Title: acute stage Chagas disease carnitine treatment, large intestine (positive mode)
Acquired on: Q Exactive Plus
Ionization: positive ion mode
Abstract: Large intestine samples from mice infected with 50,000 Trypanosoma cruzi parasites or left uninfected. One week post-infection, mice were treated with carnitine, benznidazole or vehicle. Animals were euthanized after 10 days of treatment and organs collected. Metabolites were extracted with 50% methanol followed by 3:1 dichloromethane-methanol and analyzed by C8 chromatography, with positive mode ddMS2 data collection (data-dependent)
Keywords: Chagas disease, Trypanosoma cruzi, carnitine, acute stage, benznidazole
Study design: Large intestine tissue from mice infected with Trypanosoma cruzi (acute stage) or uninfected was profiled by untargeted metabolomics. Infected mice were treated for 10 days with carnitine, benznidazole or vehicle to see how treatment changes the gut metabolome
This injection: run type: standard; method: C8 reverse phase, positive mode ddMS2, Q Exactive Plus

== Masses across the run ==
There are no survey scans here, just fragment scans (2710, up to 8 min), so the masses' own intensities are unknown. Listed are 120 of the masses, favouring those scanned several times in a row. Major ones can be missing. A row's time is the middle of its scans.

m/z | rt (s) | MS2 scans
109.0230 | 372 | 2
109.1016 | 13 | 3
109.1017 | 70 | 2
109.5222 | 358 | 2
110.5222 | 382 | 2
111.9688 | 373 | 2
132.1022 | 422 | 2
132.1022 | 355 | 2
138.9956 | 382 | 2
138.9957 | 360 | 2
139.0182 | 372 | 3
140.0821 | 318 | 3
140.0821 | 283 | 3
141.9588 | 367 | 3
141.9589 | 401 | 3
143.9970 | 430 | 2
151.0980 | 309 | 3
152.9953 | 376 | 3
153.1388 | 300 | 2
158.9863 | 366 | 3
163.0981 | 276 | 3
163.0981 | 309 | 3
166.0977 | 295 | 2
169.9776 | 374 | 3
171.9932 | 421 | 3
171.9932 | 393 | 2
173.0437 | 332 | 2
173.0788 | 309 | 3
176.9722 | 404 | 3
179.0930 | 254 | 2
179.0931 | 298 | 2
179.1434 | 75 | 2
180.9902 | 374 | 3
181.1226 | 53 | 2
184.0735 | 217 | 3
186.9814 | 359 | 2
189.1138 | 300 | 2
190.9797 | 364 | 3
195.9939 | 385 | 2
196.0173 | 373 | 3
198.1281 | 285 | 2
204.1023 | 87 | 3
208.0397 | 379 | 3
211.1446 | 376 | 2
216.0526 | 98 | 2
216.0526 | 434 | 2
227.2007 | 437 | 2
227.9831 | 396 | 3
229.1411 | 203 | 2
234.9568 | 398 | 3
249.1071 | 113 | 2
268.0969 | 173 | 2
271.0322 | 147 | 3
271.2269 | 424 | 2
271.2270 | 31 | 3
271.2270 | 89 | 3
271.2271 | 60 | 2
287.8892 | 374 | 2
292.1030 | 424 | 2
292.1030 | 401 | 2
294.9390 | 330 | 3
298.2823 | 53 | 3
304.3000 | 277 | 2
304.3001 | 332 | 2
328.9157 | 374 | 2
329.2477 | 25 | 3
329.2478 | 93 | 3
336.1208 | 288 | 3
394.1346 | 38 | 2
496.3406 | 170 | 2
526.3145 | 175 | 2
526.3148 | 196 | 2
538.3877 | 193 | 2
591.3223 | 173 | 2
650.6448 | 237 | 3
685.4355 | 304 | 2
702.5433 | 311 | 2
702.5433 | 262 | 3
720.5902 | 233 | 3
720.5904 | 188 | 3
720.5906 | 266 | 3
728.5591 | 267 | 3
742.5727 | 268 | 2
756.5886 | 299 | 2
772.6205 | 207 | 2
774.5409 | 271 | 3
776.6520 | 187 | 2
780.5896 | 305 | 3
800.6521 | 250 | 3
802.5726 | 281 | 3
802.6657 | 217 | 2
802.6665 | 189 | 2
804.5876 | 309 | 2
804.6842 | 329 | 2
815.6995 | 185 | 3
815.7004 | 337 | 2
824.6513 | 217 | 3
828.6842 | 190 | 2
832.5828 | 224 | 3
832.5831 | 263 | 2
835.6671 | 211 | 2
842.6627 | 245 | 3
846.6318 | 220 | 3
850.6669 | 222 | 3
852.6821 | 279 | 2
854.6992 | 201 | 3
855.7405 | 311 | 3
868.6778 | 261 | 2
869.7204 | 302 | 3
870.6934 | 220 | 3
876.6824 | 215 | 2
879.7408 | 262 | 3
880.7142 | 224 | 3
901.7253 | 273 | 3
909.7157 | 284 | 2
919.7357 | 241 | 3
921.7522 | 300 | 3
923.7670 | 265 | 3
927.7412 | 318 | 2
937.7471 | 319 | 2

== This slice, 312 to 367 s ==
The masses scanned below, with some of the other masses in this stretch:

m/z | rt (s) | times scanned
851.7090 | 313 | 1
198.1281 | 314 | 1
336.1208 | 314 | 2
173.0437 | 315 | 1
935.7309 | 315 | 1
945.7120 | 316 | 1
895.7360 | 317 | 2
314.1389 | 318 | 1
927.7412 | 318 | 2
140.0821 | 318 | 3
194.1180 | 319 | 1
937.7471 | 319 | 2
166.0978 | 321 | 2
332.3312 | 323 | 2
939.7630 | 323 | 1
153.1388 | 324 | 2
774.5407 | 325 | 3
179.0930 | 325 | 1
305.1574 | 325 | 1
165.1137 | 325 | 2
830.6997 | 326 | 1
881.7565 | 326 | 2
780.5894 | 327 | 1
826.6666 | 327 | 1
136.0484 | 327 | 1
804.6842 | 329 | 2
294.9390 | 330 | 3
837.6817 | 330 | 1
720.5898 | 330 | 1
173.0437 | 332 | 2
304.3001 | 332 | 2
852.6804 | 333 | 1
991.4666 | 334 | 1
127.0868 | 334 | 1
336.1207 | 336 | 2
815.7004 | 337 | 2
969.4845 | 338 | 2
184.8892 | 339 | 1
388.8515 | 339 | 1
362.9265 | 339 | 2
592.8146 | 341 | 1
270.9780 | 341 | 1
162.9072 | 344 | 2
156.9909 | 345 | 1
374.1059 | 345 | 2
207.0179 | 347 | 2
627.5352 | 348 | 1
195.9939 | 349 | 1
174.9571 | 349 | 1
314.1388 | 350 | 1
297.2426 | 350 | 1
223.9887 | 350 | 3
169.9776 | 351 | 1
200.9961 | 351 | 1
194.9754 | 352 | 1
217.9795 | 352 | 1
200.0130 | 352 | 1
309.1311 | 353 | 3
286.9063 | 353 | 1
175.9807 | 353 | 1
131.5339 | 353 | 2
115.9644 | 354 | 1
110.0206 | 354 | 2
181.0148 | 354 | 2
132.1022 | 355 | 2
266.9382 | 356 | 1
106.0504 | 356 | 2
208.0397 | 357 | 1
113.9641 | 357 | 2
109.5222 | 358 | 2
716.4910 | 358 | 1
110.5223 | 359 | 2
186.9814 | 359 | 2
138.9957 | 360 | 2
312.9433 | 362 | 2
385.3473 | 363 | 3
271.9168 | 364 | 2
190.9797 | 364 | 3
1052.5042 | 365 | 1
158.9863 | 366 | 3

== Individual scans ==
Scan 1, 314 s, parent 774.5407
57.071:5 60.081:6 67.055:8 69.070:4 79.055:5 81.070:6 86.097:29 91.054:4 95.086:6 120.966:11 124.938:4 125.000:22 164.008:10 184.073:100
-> Composition C45H77NO7P+; not identified further. Class: Glycerophospholipids. A better scan would help confirm this.
Annotated peaks:
  184.073 C5H15NO4P+
  125.000 C2H6O4P+
  95.086 C7H11+
  91.054 C7H7+
  86.097 C5H12N+
  81.070 C6H9+
  79.055 C6H7+
  69.070 C5H9+
  67.055 C5H7+
  60.081 C3H10N+
  57.071 C4H9+

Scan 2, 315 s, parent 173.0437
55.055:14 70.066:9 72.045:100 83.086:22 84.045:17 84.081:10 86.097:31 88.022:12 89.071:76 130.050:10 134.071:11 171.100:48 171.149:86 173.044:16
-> Best ion formula, uncertain: C6H6N4NaO+. This ion alone may not settle the call. Much of the strong signal is not assigned to this ion.

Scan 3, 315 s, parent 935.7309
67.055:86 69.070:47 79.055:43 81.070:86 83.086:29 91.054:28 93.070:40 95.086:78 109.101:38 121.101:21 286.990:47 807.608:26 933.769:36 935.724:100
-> Low-mass fragments fit 121.101 C9H13+, 109.101 C8H13+, 95.086 C7H11+, 93.070 C7H9+, 91.054 C7H7+, 83.086 C6H11+, 81.070 C6H9+, 79.055 C6H7+, 69.070 C5H9+, 67.055 C5H7+. Often a marker: 91.054 (benzyl or tropylium); isomers are possible.

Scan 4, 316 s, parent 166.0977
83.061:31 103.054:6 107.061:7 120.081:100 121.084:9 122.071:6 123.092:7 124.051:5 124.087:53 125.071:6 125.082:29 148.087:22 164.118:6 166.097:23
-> C8H12N3O+; most likely C8H11N3O as [M+H]+. No structure assigned.

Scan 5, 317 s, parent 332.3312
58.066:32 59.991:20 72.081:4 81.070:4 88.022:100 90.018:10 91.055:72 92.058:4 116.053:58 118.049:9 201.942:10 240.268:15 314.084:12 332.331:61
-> [M]+ of C23H42N; probably Benzyl-dimethyl-tetradecylammonium, CCCCCCCCCCCCCC[N+](C)(C)Cc1ccccc1 or a near isomer.

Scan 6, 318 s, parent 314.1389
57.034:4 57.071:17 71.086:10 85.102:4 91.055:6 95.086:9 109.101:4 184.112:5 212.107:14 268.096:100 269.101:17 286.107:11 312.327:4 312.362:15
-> Composition C18H20NO4+; not identified further.

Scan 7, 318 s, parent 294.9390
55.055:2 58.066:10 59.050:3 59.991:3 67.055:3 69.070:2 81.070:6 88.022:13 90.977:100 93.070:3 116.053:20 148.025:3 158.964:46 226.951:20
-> Reads as salt cluster ion.

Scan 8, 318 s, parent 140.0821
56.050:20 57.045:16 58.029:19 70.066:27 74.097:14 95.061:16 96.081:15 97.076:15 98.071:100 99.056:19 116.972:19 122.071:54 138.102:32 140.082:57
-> C6H10N3O+; most likely C6H9N3O as [M+H]+. No structure assigned.
Annotated peaks:
  140.082 C6H10N3O+ precursor
  122.071 C6H8N3+ (H2O lost)
  99.056 C4H7N2O+ (C2H3N lost)
  98.071 C4H8N3+ (C2H2O lost)
  97.076 C5H9N2+ (HNCO lost)
  95.061 C5H7N2+ (CH3NO lost)
  70.066 C4H8N+ (C2H2N2O lost)
  58.029 C2H4NO+ (C4H6N2 lost)
  57.045 C2H5N2+ (C4H5NO lost)
  56.050 C3H6N+ (C3H4N2O lost)

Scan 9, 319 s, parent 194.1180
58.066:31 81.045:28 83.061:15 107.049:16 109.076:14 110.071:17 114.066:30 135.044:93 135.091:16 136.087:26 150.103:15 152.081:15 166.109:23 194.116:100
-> Precursor loses C3H9N to 135.044. Low-mass fragments fit 150.103 C8H12N3+, 136.087 C7H10N3+, 107.049 C7H7O+, 58.066 C3H8N+.

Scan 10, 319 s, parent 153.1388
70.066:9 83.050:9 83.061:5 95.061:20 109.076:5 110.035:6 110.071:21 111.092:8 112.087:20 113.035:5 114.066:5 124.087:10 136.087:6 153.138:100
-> Best ion formula, uncertain: C9H17N2+. A better scan would help confirm this.

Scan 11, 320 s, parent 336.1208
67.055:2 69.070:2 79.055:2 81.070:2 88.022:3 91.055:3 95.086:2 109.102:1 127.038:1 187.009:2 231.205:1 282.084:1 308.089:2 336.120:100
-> Composition C18H19NNaO4+; not identified further. This ion alone may not settle the call.
Annotated peaks:
  336.120 C18H19NNaO4+ precursor
  308.089 C16H15NNaO4+ (C2H4 lost)
  127.038 C4H8NaO3+
  109.102 C8H13+
  95.086 C7H11+
  91.055 C7H7+
  81.070 C6H9+
  79.055 C6H7+
  69.070 C5H9+
  67.055 C5H7+

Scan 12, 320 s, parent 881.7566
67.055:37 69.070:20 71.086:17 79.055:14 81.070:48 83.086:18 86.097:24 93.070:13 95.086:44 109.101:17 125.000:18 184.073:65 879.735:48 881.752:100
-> Low-mass fragments fit 109.101 C8H13+, 95.086 C7H11+, 93.070 C7H9+, 86.097 C5H12N+, 83.086 C6H11+, 81.070 C6H9+, 79.055 C6H7+, 71.086 C5H11+, 69.070 C5H9+, 67.055 C5H7+.

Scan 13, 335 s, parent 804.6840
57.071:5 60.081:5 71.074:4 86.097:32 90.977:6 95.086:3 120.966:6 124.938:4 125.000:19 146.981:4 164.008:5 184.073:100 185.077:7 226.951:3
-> C46H95NO7P+; most likely C46H94NO7P as [M+H]+. No structure assigned.
Annotated peaks:
  184.073 C5H15NO4P+
  125.000 C2H6O4P+
  86.097 C5H12N+
  60.081 C3H10N+
  57.071 C4H9+

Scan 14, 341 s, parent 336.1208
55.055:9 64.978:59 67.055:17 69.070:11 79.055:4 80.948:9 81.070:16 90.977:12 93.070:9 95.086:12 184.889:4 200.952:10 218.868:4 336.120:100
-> Low-mass fragments fit 95.086 C7H11+, 93.070 C7H9+, 81.070 C6H9+, 79.055 C6H7+, 69.070 C5H9+, 67.055 C5H7+, 55.055 C4H7+.

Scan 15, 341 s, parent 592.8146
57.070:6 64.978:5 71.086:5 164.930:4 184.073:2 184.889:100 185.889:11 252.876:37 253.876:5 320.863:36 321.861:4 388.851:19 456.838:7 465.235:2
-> Reads as inorganic or metal-containing ion.

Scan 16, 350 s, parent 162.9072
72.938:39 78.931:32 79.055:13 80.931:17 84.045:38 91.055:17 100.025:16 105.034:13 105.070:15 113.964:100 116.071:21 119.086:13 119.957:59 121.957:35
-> No confident match or formula.

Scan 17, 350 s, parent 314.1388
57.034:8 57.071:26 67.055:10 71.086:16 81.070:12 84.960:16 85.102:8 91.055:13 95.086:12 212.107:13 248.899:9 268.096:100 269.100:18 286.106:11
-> Composition C18H20NO4+; not identified further.

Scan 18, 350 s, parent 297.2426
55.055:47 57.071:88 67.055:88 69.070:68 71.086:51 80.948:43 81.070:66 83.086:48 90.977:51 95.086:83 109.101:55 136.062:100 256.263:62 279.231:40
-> Precursor loses H2O to 279.231. Low-mass fragments fit 109.101 C8H13+, 95.086 C7H11+, 83.086 C6H11+, 81.070 C6H9+, 71.086 C5H11+, 69.070 C5H9+, 67.055 C5H7+.

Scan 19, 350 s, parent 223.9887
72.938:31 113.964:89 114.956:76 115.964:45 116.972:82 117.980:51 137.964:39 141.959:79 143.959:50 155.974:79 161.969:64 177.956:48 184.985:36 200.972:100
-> Reads as inorganic or metal-containing ion.

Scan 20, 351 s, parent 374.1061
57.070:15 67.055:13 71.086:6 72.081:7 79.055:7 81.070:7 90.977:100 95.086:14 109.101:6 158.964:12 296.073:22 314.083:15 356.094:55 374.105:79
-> C13H21NNaO10+; most likely C13H21NO10 as [M+Na]+. No structure assigned.

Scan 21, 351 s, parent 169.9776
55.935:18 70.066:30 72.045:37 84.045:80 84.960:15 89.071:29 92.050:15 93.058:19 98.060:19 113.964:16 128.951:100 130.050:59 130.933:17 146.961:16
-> Reads as inorganic or metal-containing ion. A better scan would help confirm this.

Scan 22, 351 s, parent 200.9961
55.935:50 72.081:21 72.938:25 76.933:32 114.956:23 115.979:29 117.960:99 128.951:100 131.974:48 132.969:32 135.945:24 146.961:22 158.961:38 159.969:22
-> Reads as inorganic or metal-containing ion.

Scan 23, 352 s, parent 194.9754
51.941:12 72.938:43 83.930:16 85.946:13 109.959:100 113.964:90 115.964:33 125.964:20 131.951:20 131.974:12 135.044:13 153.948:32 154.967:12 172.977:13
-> Reads as inorganic or metal-containing ion.

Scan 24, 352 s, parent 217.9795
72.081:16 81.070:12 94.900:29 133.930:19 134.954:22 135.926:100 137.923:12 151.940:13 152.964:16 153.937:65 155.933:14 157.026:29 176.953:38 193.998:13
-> Unknown.

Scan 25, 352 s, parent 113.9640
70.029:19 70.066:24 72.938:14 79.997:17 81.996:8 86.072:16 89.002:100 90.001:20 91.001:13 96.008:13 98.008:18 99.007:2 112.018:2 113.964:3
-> Unassigned.

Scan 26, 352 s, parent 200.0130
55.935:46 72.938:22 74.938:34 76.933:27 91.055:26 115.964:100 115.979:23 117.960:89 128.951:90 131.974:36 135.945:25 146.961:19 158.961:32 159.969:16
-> Reads as inorganic or metal-containing ion.

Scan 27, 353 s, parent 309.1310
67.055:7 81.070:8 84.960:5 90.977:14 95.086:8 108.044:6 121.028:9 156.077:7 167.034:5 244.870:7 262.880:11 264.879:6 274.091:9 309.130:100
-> Best ion formula, uncertain: C14H22NaO6+. The call may need more than this one scan.

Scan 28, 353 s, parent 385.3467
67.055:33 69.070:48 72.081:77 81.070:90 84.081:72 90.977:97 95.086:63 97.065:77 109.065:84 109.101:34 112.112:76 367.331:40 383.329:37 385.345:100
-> Low-mass fragments fit 112.112 C7H14N+, 109.101 C8H13+, 109.065 C7H9O+, 97.065 C6H9O+, 95.086 C7H11+, 84.081 C5H10N+, 81.070 C6H9+, 72.081 C4H10N+, 69.070 C5H9+, 67.055 C5H7+. Often a marker: 84.081 (lysine or pipecolate immonium); isomers are possible.

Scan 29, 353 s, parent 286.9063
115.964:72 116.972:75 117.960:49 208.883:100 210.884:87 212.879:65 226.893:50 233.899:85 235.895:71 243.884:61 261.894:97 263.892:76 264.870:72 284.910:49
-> Reads as inorganic or metal-containing ion.

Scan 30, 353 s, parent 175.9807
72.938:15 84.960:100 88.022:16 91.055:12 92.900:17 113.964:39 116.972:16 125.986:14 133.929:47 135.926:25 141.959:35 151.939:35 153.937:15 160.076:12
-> Reads as inorganic or metal-containing ion.

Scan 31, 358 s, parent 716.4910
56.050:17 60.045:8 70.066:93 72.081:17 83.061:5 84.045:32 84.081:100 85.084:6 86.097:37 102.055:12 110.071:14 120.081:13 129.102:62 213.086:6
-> Low-mass fragments fit 129.102 C6H13N2O+, 120.081 C8H10N+, 110.071 C5H8N3+, 102.055 C4H8NO2+, 86.097 C5H12N+, 84.081 C5H10N+, 84.045 C4H6NO+, 83.061 C4H7N2+, 72.081 C4H10N+, 70.066 C4H8N+, 60.045 C2H6NO+. Often a marker: 84.081 (lysine or pipecolate immonium), 84.045 (glutamate or glutamine fragment), 70.066 (proline immonium); isomers are possible.

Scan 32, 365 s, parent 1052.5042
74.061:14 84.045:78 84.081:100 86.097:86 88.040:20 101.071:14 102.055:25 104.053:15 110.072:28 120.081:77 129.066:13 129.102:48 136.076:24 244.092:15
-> Low-mass fragments fit 136.076 C8H10NO+, 129.102 C6H13N2O+, 129.066 C5H9N2O2+, 120.081 C8H10N+, 110.072 C5H8N3+, 102.055 C4H8NO2+, 101.071 C4H9N2O+, 88.040 C3H6NO2+, 86.097 C5H12N+, 84.081 C5H10N+, 84.045 C4H6NO+, 74.061 C3H8NO+. Often a marker: 136.076 (tyrosine immonium), 120.081 (phenylalanine immonium), 110.072 (histidine immonium); isomers are possible.

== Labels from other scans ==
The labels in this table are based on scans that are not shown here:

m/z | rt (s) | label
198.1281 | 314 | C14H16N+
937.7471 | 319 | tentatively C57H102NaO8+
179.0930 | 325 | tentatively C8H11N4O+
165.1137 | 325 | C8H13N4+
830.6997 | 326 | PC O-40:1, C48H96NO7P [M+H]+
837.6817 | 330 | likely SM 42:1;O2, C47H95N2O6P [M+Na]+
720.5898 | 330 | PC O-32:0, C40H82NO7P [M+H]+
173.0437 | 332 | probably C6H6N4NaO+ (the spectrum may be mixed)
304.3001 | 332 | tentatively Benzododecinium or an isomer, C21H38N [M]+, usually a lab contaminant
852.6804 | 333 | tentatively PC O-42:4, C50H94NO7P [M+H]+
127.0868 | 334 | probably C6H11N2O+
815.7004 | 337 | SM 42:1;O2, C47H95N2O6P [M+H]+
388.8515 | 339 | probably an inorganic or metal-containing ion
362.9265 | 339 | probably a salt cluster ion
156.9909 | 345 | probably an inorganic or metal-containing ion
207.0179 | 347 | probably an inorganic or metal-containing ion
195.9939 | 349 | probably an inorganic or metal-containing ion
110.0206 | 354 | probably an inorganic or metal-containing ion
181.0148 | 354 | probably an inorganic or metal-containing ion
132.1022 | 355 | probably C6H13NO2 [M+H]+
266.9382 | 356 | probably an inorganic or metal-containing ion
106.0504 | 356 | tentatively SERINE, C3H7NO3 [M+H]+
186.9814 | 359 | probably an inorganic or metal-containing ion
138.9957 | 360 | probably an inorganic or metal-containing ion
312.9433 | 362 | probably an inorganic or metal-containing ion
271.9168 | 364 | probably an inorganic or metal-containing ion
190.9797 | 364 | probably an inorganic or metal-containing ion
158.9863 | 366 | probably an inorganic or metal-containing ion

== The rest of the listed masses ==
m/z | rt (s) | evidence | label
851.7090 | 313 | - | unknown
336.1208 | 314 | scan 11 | probably C18H19NNaO4+
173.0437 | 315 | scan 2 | tentatively C6H6N4NaO+ (the spectrum may be mixed)
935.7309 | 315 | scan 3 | unknown
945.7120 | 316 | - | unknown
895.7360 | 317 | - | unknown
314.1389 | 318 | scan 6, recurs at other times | probably C18H20NO4+ (perhaps background, or a peak's tail)
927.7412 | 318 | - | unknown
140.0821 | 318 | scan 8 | probably C6H9N3O [M+H]+
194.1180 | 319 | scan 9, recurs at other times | unknown (perhaps background, or a peak's tail)
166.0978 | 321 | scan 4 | probably C8H11N3O [M+H]+
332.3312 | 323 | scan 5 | likely Benzyl-dimethyl-tetradecylammonium or an isomer, C23H42N [M]+, usually a lab contaminant
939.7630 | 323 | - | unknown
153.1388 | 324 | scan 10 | tentatively C9H17N2+
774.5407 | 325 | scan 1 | probably C45H77NO7P+
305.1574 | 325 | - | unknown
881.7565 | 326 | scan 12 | unknown
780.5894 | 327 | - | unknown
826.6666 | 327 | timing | probably [M+Na]+ of the molecule that gives 804.6842 (C46H94NO7P)
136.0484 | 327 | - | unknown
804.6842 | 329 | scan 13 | probably C46H94NO7P [M+H]+
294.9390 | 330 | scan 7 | probably a salt cluster ion
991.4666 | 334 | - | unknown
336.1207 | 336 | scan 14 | unknown
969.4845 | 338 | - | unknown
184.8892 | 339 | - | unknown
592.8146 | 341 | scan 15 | probably an inorganic or metal-containing ion
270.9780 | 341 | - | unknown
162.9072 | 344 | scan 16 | unknown
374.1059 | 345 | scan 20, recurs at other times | probably C13H21NO10 [M+Na]+ (perhaps background, or a peak's tail)
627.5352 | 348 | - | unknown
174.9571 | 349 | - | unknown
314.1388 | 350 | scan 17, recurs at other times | probably C18H20NO4+ (perhaps background, or a peak's tail)
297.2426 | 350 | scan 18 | unknown
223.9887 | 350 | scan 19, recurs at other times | probably an inorganic or metal-containing ion (perhaps background, or a peak's tail)
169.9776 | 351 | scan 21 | probably an inorganic or metal-containing ion
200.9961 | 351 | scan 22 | probably an inorganic or metal-containing ion
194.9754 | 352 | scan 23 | probably an inorganic or metal-containing ion
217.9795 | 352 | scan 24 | unknown
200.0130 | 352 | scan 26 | probably an inorganic or metal-containing ion
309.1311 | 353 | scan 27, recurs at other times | tentatively C14H22NaO6+ (perhaps background, or a peak's tail)
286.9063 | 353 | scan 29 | probably an inorganic or metal-containing ion
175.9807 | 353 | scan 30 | probably an inorganic or metal-containing ion
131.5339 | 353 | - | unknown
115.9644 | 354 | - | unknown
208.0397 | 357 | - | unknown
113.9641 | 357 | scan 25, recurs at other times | unknown (perhaps background, or a peak's tail)
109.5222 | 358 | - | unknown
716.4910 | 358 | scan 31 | unknown
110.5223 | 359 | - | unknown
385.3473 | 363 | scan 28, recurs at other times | unknown (perhaps background, or a peak's tail)
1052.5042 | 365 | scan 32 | unknown

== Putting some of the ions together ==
- At 329 s, 2 masses probably come from one molecule, C46H94NO7P: 804.6842 [M+H]+ and 826.6666 [M+Na]+.